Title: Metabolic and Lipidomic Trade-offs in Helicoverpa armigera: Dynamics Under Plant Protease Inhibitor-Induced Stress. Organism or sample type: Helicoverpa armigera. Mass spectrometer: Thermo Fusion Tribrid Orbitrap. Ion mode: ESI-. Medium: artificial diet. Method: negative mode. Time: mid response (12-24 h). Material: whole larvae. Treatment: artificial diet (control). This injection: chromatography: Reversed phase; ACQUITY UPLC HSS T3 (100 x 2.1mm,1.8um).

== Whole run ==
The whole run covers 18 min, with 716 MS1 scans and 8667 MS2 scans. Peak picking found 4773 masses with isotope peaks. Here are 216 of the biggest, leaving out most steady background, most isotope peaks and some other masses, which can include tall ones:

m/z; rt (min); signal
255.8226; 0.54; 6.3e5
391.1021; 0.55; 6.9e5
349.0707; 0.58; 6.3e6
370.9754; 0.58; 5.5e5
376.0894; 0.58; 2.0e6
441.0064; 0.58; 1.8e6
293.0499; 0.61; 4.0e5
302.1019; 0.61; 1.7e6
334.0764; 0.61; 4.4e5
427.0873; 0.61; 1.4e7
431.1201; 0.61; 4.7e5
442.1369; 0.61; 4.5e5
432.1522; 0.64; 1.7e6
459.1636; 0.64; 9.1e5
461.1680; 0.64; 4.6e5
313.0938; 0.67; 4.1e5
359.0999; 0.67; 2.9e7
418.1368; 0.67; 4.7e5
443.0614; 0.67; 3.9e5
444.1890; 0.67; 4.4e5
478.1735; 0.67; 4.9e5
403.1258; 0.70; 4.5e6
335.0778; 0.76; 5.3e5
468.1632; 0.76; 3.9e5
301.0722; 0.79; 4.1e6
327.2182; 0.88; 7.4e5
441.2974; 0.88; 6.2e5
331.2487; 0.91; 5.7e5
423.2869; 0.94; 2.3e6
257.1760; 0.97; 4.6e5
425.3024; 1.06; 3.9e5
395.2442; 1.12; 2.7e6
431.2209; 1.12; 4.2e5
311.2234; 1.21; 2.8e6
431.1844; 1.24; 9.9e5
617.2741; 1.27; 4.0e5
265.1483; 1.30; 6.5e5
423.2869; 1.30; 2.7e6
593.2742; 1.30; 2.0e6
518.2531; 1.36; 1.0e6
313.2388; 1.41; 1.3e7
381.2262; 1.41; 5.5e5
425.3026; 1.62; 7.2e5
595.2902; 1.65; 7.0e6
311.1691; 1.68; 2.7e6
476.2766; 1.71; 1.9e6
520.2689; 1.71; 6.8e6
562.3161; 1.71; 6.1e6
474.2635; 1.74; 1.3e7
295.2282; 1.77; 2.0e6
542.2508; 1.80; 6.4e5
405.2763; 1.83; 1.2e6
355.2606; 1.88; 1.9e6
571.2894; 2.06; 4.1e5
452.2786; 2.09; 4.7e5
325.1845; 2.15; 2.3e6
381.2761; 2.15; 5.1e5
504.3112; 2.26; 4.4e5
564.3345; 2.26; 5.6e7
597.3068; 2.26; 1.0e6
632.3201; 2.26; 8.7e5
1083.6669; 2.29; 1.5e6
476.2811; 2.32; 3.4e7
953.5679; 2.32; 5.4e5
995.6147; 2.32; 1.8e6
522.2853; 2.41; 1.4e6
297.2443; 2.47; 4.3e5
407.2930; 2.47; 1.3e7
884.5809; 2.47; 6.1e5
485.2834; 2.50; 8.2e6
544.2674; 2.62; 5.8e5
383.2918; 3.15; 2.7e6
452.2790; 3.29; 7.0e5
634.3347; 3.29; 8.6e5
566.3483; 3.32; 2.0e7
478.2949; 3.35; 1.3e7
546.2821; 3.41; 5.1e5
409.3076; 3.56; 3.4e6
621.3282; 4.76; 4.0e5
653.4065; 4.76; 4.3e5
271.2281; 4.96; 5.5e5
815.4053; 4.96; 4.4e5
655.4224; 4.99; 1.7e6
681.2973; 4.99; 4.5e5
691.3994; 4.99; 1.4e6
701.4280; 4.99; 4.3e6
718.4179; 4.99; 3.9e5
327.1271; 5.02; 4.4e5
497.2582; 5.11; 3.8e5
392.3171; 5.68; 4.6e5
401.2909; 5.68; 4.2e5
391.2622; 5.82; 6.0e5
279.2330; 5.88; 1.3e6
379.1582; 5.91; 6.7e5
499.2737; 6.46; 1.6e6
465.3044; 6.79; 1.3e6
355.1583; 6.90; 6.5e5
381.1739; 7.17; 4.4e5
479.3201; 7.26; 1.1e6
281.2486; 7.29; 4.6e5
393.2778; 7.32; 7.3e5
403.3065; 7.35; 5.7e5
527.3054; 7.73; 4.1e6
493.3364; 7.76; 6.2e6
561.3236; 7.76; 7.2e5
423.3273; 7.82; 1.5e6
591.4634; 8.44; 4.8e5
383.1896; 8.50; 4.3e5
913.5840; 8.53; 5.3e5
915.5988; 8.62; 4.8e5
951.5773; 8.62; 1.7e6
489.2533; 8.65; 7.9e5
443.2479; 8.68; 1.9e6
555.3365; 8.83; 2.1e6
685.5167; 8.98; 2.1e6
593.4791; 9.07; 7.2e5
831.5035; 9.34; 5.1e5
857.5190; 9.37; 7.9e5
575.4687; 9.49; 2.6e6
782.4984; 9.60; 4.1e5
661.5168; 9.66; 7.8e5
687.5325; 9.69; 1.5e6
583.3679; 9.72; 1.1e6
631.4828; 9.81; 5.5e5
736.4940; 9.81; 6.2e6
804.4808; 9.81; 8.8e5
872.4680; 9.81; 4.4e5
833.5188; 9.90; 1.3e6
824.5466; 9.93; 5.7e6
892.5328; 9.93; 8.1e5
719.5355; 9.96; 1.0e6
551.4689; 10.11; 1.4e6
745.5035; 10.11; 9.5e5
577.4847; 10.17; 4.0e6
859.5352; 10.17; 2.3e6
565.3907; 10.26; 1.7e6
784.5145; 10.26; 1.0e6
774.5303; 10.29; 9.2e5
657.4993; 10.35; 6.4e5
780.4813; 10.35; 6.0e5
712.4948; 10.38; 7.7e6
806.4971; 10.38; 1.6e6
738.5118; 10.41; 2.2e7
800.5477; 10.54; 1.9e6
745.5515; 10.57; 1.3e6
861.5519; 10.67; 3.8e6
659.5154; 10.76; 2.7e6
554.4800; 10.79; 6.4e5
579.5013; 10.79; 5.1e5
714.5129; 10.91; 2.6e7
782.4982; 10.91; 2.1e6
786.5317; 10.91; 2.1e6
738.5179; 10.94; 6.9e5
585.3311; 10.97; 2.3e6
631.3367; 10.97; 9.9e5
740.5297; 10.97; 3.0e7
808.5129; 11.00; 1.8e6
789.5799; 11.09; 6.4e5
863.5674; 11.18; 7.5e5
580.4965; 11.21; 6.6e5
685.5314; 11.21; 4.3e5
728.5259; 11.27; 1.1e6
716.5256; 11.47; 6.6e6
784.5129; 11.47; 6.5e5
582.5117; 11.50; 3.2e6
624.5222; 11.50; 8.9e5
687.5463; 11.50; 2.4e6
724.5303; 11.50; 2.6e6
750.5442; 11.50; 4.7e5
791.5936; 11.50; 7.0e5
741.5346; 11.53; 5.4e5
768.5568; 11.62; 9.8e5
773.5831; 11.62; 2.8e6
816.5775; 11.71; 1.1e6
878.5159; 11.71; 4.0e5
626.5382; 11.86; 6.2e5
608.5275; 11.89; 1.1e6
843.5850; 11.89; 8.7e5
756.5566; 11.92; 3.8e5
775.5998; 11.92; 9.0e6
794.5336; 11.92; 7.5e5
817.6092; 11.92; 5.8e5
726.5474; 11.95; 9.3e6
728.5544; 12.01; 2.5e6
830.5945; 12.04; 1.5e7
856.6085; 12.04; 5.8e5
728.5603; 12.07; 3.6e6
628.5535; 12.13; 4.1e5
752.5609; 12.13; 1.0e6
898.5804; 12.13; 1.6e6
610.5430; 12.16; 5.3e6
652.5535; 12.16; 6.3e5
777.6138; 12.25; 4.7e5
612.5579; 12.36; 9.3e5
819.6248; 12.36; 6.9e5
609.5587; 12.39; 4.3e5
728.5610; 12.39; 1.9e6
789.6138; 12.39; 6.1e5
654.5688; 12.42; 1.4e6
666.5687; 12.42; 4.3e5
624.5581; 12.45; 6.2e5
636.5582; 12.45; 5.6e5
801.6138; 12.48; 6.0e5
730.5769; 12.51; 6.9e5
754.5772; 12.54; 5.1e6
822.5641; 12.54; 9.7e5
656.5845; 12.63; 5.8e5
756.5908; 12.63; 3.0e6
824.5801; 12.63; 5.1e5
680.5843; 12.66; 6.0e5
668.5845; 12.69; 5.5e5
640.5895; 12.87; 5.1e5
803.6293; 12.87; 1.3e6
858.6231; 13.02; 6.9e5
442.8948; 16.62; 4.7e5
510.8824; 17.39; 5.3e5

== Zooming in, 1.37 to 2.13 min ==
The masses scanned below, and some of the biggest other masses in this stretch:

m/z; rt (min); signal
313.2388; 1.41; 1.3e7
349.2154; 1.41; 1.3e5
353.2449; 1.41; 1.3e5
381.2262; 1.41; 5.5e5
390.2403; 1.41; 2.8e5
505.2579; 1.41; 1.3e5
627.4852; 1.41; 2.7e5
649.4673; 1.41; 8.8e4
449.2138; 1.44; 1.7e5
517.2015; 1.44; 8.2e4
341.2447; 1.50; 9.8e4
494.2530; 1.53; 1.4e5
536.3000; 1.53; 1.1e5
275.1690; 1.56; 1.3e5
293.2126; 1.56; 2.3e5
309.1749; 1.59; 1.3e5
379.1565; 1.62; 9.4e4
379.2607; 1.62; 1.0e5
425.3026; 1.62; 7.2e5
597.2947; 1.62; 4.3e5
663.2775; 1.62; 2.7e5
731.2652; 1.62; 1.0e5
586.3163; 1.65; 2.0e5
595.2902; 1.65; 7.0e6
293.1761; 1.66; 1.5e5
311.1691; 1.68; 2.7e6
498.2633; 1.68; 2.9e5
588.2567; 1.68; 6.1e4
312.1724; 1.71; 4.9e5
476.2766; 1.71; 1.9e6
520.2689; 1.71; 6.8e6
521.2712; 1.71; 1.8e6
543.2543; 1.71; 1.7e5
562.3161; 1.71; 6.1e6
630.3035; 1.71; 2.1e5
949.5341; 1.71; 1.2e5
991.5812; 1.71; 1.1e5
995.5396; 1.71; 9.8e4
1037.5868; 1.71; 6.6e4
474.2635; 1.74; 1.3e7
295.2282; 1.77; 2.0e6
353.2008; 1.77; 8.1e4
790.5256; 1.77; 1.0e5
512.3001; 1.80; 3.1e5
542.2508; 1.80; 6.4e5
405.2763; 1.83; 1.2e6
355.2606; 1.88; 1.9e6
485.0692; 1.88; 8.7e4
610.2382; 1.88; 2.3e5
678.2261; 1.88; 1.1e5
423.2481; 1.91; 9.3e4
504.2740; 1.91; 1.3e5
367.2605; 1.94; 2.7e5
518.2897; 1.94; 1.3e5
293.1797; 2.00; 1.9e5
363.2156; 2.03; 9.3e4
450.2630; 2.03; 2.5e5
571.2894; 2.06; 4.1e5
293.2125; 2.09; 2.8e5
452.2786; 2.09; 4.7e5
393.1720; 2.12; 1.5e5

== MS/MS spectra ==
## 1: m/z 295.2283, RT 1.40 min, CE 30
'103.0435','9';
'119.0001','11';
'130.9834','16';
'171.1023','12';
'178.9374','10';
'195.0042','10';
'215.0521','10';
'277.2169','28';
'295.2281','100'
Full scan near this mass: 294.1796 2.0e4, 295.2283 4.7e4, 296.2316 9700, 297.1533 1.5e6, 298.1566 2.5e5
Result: Ion formula C18H31O3-; adduct and structure open.

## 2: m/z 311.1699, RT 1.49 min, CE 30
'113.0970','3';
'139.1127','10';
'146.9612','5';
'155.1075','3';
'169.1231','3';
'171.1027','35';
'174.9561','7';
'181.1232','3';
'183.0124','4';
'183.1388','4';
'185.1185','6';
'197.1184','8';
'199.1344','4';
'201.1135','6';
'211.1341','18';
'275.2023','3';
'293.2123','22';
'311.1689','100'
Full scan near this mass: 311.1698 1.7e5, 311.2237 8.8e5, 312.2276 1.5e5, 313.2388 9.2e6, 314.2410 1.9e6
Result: Tentative composition C17H27O3S-. (p = 0.77) The spectrum may be mixed.
Fragment ions:
m/z 311.1689 precursor
m/z 211.1341 C12H19O3- (C5H8S lost)
m/z 199.1344 C11H19O3- (C6H8S lost)
m/z 197.1184 C11H17O3- (C6H10S lost)
m/z 185.1185 C10H17O3- (C7H10S lost)
m/z 183.1388 C11H19O2- (C6H8OS lost)
m/z 183.0124 C8H7O3S- (C9H20 lost)
m/z 181.1232 C11H17O2- (C6H10OS lost)
m/z 171.1027 C9H15O3- (C8H12S lost)
m/z 169.1231 C10H17O2- (C7H10OS lost)
m/z 155.1075 C9H15O2- (C8H12OS lost)
m/z 139.1127 C9H15O- (C8H12O2S lost)
m/z 113.0970 C7H13O- (C10H14O2S lost)

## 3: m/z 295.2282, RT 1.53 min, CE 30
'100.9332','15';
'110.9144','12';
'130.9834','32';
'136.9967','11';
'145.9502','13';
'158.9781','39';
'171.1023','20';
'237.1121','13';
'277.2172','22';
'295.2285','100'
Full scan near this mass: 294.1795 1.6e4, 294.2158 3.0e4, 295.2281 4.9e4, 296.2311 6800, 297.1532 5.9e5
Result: Ion formula C18H31O3-; adduct and structure open. Possibly formed in the source.

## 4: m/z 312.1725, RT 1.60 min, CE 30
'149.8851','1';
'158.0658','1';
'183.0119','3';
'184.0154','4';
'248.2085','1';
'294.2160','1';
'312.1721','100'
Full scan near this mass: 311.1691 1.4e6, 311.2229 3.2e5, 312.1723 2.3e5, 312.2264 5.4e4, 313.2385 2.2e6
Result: Tentative composition C17H27O3S-. What was isolated is the M+1 isotope of that ion.

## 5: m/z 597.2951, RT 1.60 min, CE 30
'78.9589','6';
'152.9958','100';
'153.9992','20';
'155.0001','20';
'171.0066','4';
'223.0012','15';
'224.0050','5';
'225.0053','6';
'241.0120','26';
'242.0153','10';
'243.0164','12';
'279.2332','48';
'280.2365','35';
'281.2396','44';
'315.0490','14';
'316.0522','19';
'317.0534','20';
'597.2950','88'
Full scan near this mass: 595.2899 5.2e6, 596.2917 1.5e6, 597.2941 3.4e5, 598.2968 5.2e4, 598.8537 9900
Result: Tentative composition C27H48O12P-. What was isolated is the M+2 isotope of that ion. (p = 0.55)

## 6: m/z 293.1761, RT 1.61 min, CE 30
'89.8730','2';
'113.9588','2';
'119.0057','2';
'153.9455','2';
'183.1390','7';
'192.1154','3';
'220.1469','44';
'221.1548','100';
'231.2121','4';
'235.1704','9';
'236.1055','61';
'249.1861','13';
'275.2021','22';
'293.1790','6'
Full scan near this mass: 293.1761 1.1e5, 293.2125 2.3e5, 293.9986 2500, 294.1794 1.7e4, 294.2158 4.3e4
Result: Ranked ion formulas (unconfirmed): C17H25O4-, score 0.91. Under C17H25O4-: fragment formulas: 249.1861 C16H25O2-, 235.1704 C15H23O2-, 221.1548 C14H21O2-, 183.1390 C11H19O2-. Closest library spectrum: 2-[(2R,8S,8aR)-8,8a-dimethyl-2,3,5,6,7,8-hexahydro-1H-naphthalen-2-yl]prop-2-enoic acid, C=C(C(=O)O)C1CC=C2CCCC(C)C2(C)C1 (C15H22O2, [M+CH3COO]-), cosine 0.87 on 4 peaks; too weak to name it. The spectrum may be mixed.

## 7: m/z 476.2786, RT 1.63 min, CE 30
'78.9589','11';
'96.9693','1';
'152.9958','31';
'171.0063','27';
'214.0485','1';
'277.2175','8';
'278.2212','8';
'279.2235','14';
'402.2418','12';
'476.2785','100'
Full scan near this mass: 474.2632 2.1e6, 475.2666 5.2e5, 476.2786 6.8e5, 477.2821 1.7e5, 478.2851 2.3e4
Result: Tentative composition C23H43NO7P-. (p = 0.74). Class: Glycerophospholipids.
Fragment ions:
m/z 476.2785 precursor
m/z 402.2418 C20H37NO5P- (C3H6O2 lost)
m/z 277.2175 C18H29O2- (C5H14NO5P lost)
m/z 171.0063 C3H8O6P-
m/z 152.9958 C3H6O5P-
m/z 78.9589 O3P-

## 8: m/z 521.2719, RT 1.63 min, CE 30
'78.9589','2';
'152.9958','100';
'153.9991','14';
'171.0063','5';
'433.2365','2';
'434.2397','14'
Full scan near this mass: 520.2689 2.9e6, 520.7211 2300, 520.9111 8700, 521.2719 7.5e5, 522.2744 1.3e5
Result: Ion formula C24H43NO9P-; adduct and structure open. (p = 0.98) Class: Glycerophospholipids. What was isolated is the M+1 isotope of that ion.

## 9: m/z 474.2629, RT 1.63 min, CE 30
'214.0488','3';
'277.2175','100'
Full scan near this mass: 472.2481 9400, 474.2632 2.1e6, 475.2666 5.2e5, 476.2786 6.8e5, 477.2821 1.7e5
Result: Likely the lipid LPE 18:3 (C23H42NO7P, [M-H]-). (p = 0.87).
Fragment ions:
m/z 277.2175 C18H29O2- (C5H12NO5P lost)

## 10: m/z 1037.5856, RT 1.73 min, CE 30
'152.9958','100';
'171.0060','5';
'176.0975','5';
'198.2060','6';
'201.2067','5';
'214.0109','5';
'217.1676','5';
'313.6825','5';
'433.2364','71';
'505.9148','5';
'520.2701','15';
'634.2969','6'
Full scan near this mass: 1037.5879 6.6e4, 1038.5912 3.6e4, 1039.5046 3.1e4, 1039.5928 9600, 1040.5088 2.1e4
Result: Tentative composition C50H91N2O16P2-. (p = 0.85). Class: Glycerophospholipids. Another ion of the same compound would help confirm this.
Fragment ions:
m/z 171.0060 C3H8O6P-
m/z 152.9958 C3H6O5P-

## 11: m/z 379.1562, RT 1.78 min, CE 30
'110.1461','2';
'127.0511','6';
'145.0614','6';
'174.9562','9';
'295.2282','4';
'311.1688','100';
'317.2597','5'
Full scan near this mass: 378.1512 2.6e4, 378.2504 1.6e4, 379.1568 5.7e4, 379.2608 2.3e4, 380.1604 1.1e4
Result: Likely formula C17H28O3S ([M-H+HCOONa]-, ion C18H28NaO5S-). (p = 0.93). Class: Benzene and substituted derivatives. Another ion of the same compound would help confirm this.
Fragment ions:
m/z 311.1688 C17H27O3S- (CHNaO2 lost)

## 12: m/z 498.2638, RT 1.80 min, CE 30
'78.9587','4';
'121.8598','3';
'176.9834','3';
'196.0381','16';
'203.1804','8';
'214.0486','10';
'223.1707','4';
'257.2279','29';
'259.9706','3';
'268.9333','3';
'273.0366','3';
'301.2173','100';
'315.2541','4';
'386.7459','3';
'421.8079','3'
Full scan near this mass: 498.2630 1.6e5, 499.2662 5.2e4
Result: LPE 20:5, C25H42NO7P, [M-H]-; lysophosphatidylethanolamine by its class-specific fragments.
Fragment ions:
m/z 315.2541 C18H35O4- (C7H6NO3P lost)
m/z 301.2173 C20H29O2- (C5H12NO5P lost)
m/z 257.2279 C19H29-
m/z 214.0486 C5H13NO6P-
m/z 203.1804 C15H23-
m/z 196.0381 C5H11NO5P-

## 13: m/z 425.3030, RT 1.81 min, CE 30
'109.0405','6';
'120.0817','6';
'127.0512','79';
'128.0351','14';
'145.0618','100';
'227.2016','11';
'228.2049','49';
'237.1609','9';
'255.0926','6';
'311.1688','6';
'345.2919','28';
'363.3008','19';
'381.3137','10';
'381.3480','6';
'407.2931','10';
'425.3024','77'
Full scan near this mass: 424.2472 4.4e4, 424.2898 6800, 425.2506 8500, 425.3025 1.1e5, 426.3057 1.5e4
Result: Likely formula C23H42N2O5 ([M-H]-, ion C23H41N2O5-). (p = 0.99). Class: Carboxylic acids and derivatives.
Ranked candidates for C23H42N2O5 [M-H]-:
CCCCCCCCC1OC1CCCCCCCC(=O)NC(CCC(N)=O)C(=O)O (in silico), p=0.06
something else, p=0.94
Fragment ions:
m/z 425.3024 precursor
m/z 407.2931 C23H39N2O4- (H2O lost)
m/z 381.3137 C22H41N2O3- (CO2 lost)
m/z 363.3008 C22H39N2O2- (CH2O3 lost)
m/z 345.2919 C22H37N2O- (CH4O4 lost)
m/z 237.1609 C13H21N2O2- (C10H20O3 lost)
m/z 227.2016 C14H27O2- (C9H14N2O3 lost)
m/z 145.0618 C5H9N2O3-
m/z 128.0351 C5H6NO3-
m/z 127.0512 C5H7N2O2-
m/z 120.0817 C8H10N-
m/z 109.0405 C5H5N2O-

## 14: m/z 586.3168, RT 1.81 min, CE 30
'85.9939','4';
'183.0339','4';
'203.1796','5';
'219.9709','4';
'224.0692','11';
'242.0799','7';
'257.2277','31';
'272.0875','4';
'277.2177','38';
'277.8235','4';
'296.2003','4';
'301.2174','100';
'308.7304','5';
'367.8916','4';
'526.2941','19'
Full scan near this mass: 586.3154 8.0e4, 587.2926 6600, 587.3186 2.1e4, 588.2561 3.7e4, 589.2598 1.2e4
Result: Level 3: LPC 20:5 | C28H48NO7P | [M+HCOO]-.
Fragment ions:
m/z 526.2941 C27H45NO7P- (C2H4O2 lost)
m/z 301.2174 C20H29O2-
m/z 296.2003 C13H31NO4P-
m/z 277.2177 C18H29O2-
m/z 257.2277 C19H29-
m/z 242.0799 C7H17NO6P-
m/z 224.0692 C7H15NO5P-
m/z 203.1796 C15H23-

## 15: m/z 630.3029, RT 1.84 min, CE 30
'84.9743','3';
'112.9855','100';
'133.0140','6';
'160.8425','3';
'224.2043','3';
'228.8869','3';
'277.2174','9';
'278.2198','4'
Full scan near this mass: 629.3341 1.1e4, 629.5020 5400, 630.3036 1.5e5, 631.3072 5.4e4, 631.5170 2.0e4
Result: Ion formula C28H50NNaO11P-; adduct and structure open. Another ion of the same compound would help confirm this. (p = 0.98).
Fragment ions:
m/z 277.2174 C18H29O2-
m/z 133.0140 C4H5O5-
m/z 112.9855 C2H2NaO4-

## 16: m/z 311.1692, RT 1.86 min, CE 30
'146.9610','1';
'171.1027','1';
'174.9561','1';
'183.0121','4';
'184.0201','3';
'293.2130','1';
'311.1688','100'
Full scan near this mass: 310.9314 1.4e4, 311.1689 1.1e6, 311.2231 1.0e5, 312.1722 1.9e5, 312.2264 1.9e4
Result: Appears at about the same time as scan 11, and together they fit one molecule, C17H28O3S, as [M-H+HCOONa]- there and [M-H]- here. That would make the ion C17H27O3S-.
Ranked candidates for C17H28O3S [M-H]-:
4-undecan-3-ylbenzenesulfonic acid, CCCCCCCCC(CC)c1ccc(S(=O)(=O)O)cc1, p=0.12
4-undecan-6-ylbenzenesulfonic acid, CCCCCC(CCCCC)c1ccc(S(=O)(=O)O)cc1, p=0.11
4-undecan-2-ylbenzenesulfonic acid, CCCCCCCCCC(C)c1ccc(S(=O)(=O)O)cc1, p=0.06
C11-LAS, CCCCCCC(CCCC)c1ccc(S(=O)(=O)O)cc1, p=0.05
something else, p=0.66
Fragment ions:
m/z 311.1688 precursor
m/z 184.0201 C8H8O3S-•
m/z 183.0121 C8H7O3S- (C9H20 lost)
m/z 171.1027 C9H15O3- (C8H12S lost)

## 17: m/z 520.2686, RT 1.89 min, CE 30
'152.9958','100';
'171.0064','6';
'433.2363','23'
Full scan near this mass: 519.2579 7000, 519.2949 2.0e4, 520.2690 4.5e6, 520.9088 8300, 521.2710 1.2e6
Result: This mass peaks at the same time as that of scan 9, and together they fit one molecule, C23H42NO7P, as [M-H]- there and [M+HCOO]- here. The ion is then C24H43NO9P-.
Fragment ions:
m/z 433.2363 C21H38O7P- (C3H5NO2 lost)
m/z 171.0064 C3H8O6P-
m/z 152.9958 C3H6O5P-

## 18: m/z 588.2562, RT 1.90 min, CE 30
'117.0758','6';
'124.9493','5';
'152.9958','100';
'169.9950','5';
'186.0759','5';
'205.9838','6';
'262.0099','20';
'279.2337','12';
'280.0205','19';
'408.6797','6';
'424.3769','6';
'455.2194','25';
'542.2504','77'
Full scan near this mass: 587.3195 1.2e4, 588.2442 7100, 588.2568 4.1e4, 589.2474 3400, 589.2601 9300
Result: This mass peaks at the same time as that of scan 9, and the two masses fit one molecule, C23H42NO7P, as [M-H]- there and [M+CF3COO]- here. Going by this scan only: Ion formula C25H44NNaO11P-; adduct and structure open. (p = 0.96). Class: Glycerophospholipids. Another ion of the same compound would help confirm this.
Fragment ions:
m/z 542.2504 C24H42NNaO9P- (CH2O2 lost)
m/z 280.0205 C6H12NNaO8P-
m/z 279.2337 C18H31O2-
m/z 262.0099 C6H10NNaO7P-
m/z 205.9838 C3H6NNaO6P-
m/z 186.0759 C6H13NNaO4-
m/z 169.9950 C2H4NO8-

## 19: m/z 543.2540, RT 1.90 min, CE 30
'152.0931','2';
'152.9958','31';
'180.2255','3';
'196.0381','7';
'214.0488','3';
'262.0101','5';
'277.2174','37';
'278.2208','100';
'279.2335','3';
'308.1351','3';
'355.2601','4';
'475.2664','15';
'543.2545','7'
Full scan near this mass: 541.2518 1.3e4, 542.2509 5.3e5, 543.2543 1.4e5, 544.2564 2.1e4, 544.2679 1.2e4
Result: No confident match or formula.

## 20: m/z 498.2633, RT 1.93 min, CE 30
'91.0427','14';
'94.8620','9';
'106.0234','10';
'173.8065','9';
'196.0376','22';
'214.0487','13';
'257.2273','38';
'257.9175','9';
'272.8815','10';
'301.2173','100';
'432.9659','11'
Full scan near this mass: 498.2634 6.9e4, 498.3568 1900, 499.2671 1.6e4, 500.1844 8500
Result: lysophosphatidylethanolamine; LPE 20:5; C25H42NO7P; [M-H]-.
Fragment ions:
m/z 301.2173 C20H29O2- (C5H12NO5P lost)
m/z 257.2273 C19H29-
m/z 214.0487 C5H13NO6P-
m/z 196.0376 C5H11NO5P-
m/z 91.0427 C6H5N-•

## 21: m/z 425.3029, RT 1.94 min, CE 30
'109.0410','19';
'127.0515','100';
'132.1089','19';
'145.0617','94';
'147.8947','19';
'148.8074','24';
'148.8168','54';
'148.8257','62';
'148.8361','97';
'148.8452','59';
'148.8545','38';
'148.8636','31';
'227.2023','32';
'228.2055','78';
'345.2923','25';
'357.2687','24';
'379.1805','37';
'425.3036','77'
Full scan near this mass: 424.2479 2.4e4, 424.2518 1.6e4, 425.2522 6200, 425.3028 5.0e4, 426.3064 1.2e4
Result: Likely formula C23H42N2O5 ([M-H]-, ion C23H41N2O5-). Much of the strong signal is not assigned to this ion.

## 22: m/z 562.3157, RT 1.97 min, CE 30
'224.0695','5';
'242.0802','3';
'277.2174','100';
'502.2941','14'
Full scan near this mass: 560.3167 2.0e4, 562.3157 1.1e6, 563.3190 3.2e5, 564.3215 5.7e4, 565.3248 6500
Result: Level 3: LPC 18:3 | C26H48NO7P | [M+HCOO]-.
Fragment ions:
m/z 502.2941 C25H45NO7P- (C2H4O2 lost)
m/z 277.2174 C18H29O2-
m/z 224.0695 C7H15NO5P-

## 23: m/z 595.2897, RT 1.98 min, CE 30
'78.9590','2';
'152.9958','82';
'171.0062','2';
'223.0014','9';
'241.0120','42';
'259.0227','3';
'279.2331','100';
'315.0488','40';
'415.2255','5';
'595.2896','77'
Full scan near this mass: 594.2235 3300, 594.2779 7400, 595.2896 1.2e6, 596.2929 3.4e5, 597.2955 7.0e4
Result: lysophosphatidylinositol; LPI 18:2; C27H49O12P; [M-H]-.
Fragment ions:
m/z 595.2896 precursor
m/z 415.2255 C21H36O6P- (C6H12O6 lost)
m/z 315.0488 C9H16O10P-
m/z 279.2331 C18H31O2-
m/z 241.0120 C6H10O8P-
m/z 223.0014 C6H8O7P-
m/z 152.9958 C3H6O5P-

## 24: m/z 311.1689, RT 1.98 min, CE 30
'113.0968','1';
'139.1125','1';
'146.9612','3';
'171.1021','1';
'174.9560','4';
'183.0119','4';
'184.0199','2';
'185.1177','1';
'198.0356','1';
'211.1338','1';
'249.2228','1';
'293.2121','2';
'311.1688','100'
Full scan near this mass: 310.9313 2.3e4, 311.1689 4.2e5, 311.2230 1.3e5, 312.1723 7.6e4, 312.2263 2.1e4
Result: Comes out with scan 11, and together they fit one molecule, C17H28O3S, as [M-H+HCOONa]- there and [M-H]- here. That would make the ion C17H27O3S-.
Fragment ions:
m/z 311.1688 precursor
m/z 211.1338 C12H19O3- (C5H8S lost)
m/z 198.0356 C9H10O3S-•
m/z 185.1177 C10H17O3- (C7H10S lost)
m/z 184.0199 C8H8O3S-•
m/z 183.0119 C8H7O3S- (C9H20 lost)
m/z 171.1021 C9H15O3- (C8H12S lost)
m/z 139.1125 C9H15O- (C8H12O2S lost)
m/z 113.0968 C7H13O- (C10H14O2S lost)

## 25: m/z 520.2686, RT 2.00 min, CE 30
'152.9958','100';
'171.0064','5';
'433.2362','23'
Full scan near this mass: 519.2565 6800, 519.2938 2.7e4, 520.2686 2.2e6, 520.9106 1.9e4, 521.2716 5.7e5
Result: This mass peaks at the same time as that of scan 9, and together they fit one molecule, C23H42NO7P, as [M-H]- there and [M+HCOO]- here. Without that clue: LPS 18:2, C24H44NO9P, [M-H]- (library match). Compound class: lysophosphatidylserine.
Fragment ions:
m/z 433.2362 C21H38O7P- (C3H5NO2 lost)
m/z 171.0064 C3H8O6P-
m/z 152.9958 C3H6O5P-

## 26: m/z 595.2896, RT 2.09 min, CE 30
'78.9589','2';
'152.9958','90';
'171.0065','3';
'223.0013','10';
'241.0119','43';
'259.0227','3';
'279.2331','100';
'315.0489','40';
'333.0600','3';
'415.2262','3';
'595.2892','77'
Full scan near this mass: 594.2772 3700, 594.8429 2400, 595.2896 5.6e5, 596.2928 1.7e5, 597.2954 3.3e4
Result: Level 3: LPI 18:2 | C27H49O12P | [M-H]-.
Fragment ions:
m/z 595.2892 precursor
m/z 315.0489 C9H16O10P-
m/z 279.2331 C18H31O2-
m/z 241.0119 C6H10O8P-
m/z 223.0013 C6H8O7P-
m/z 152.9958 C3H6O5P-

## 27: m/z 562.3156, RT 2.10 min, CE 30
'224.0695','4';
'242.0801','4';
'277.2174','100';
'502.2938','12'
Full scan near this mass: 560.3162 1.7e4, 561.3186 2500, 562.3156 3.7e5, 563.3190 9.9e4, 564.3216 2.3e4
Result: Fragments are those of a lysophosphatidylcholine. Mass fits LPC 18:3, C26H48NO7P, as [M+HCOO]-.
Fragment ions:
m/z 502.2938 C25H45NO7P- (C2H4O2 lost)
m/z 277.2174 C18H29O2-
m/z 242.0801 C7H17NO6P-
m/z 224.0695 C7H15NO5P-

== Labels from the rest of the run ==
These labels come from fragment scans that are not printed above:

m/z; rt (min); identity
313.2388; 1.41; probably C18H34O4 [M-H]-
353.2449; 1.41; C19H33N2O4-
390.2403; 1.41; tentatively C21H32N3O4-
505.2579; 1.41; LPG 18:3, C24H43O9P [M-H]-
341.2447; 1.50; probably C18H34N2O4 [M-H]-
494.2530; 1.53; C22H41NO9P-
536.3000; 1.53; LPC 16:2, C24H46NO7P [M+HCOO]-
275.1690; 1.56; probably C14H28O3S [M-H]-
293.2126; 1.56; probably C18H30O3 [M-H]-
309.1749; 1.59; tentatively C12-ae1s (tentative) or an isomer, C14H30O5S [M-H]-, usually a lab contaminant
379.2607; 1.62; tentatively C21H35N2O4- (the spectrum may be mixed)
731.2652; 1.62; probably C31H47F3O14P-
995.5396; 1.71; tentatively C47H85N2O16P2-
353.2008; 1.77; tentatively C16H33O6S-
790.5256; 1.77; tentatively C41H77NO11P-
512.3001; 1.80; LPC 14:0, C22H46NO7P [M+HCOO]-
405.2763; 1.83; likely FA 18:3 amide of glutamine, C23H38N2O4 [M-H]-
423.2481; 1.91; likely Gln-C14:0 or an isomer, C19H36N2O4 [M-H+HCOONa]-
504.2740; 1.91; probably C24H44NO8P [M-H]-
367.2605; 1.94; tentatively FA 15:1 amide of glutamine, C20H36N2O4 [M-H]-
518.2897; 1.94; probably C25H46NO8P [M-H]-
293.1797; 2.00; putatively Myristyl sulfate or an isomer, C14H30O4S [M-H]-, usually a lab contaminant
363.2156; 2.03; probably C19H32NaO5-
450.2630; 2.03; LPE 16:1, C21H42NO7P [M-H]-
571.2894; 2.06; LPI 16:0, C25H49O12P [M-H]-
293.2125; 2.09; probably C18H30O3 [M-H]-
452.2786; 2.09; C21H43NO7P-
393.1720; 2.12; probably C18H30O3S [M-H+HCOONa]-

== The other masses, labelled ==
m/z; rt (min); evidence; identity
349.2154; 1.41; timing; probably [M+Cl]- of the molecule that gives 313.2388 (C18H34O4)
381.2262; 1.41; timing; probably [M-H+HCOONa]- of the molecule that gives 313.2388 (C18H34O4)
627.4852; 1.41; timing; probably [2M-H]- of the molecule that gives 313.2388 (C18H34O4)
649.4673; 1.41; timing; probably [2M+Na-2H]- of the molecule that gives 313.2388 (C18H34O4)
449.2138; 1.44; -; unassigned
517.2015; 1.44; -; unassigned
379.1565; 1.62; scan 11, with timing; probably [M-H+HCOONa]- of the molecule that gives 311.1691 (C17H28O3S)
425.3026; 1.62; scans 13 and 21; probably C23H42N2O5 [M-H]-
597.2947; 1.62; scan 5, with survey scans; probably an isotope peak of 595.2902
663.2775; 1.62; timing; probably [M-H+HCOONa]- of the molecule that gives 595.2902 (LPI 18:2)
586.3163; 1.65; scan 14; LPC 20:5, C28H48NO7P [M+HCOO]-
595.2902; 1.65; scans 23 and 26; LPI 18:2, C27H49O12P [M-H]-
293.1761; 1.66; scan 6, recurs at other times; unassigned (perhaps background, or a peak's tail)
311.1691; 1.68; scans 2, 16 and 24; probably C17H28O3S [M-H]-
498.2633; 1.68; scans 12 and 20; LPE 20:5, C25H42NO7P [M-H]-
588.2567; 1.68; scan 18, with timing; probably C25H44NNaO11P-, though it may just be [M+CF3COO]- of the molecule that gives 474.2635 (likely LPE 18:3)
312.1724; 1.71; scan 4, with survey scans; probably an isotope peak of 311.1691
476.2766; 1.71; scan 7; tentatively C23H43NO7P-
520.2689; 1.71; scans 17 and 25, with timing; putatively LPS 18:2, C24H44NO9P [M-H]-, though it may just be [M+HCOO]- of the molecule that gives 474.2635 (likely LPE 18:3)
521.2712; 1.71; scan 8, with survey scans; probably an isotope peak of 520.2689
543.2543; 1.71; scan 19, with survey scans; probably an isotope peak of 542.2508
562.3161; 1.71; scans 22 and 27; LPC 18:3, C26H48NO7P [M+HCOO]-
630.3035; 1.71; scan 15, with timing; probably [M+HCOO+HCOONa]- of the molecule that gives 562.3161 (LPC 18:3)
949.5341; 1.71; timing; probably [2M-H]- of the molecule that gives 474.2635 (likely LPE 18:3)
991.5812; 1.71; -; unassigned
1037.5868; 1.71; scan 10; tentatively C50H91N2O16P2-
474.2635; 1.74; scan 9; likely LPE 18:3, C23H42NO7P [M-H]-
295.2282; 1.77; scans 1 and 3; probably C18H31O3-
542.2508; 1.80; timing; probably [M-H+HCOONa]- of the molecule that gives 474.2635 (likely LPE 18:3)
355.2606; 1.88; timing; probably [M-H]- of the molecule that gives 423.2481 (likely Gln-C14:0 or an isomer)
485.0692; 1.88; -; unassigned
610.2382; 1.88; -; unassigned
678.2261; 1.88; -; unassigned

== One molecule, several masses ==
- At 1.41 min, 5 masses probably come from one molecule, C18H34O4: 313.2388 [M-H]-, 349.2154 [M+Cl]-, 381.2262 [M-H+HCOONa]-, 627.4852 [2M-H]- and 649.4673 [2M+Na-2H]-.
- At 1.65 min, 2 masses probably come from one molecule, LPI 18:2 (C27H49O12P): 595.2902 [M-H]- and 663.2775 [M-H+HCOONa]-.
- At 1.68 min, 2 masses probably come from one molecule, C17H28O3S: 311.1691 [M-H]- and 379.1565 [M-H+HCOONa]-.
- At 1.71 min, 2 masses probably come from one molecule, LPC 18:3 (C26H48NO7P): 562.3161 [M+HCOO]- and 630.3035 [M+HCOO+HCOONa]-.
- At 1.74 min, 3 masses probably come from one molecule, likely LPE 18:3 (C23H42NO7P): 474.2635 [M-H]-, 542.2508 [M-H+HCOONa]- and 949.5341 [2M-H]-.
- At 1.91 min, 2 masses probably come from one molecule, likely Gln-C14:0 or an isomer (C19H36N2O4): 423.2481 [M-H+HCOONa]- and 355.2606 [M-H]-.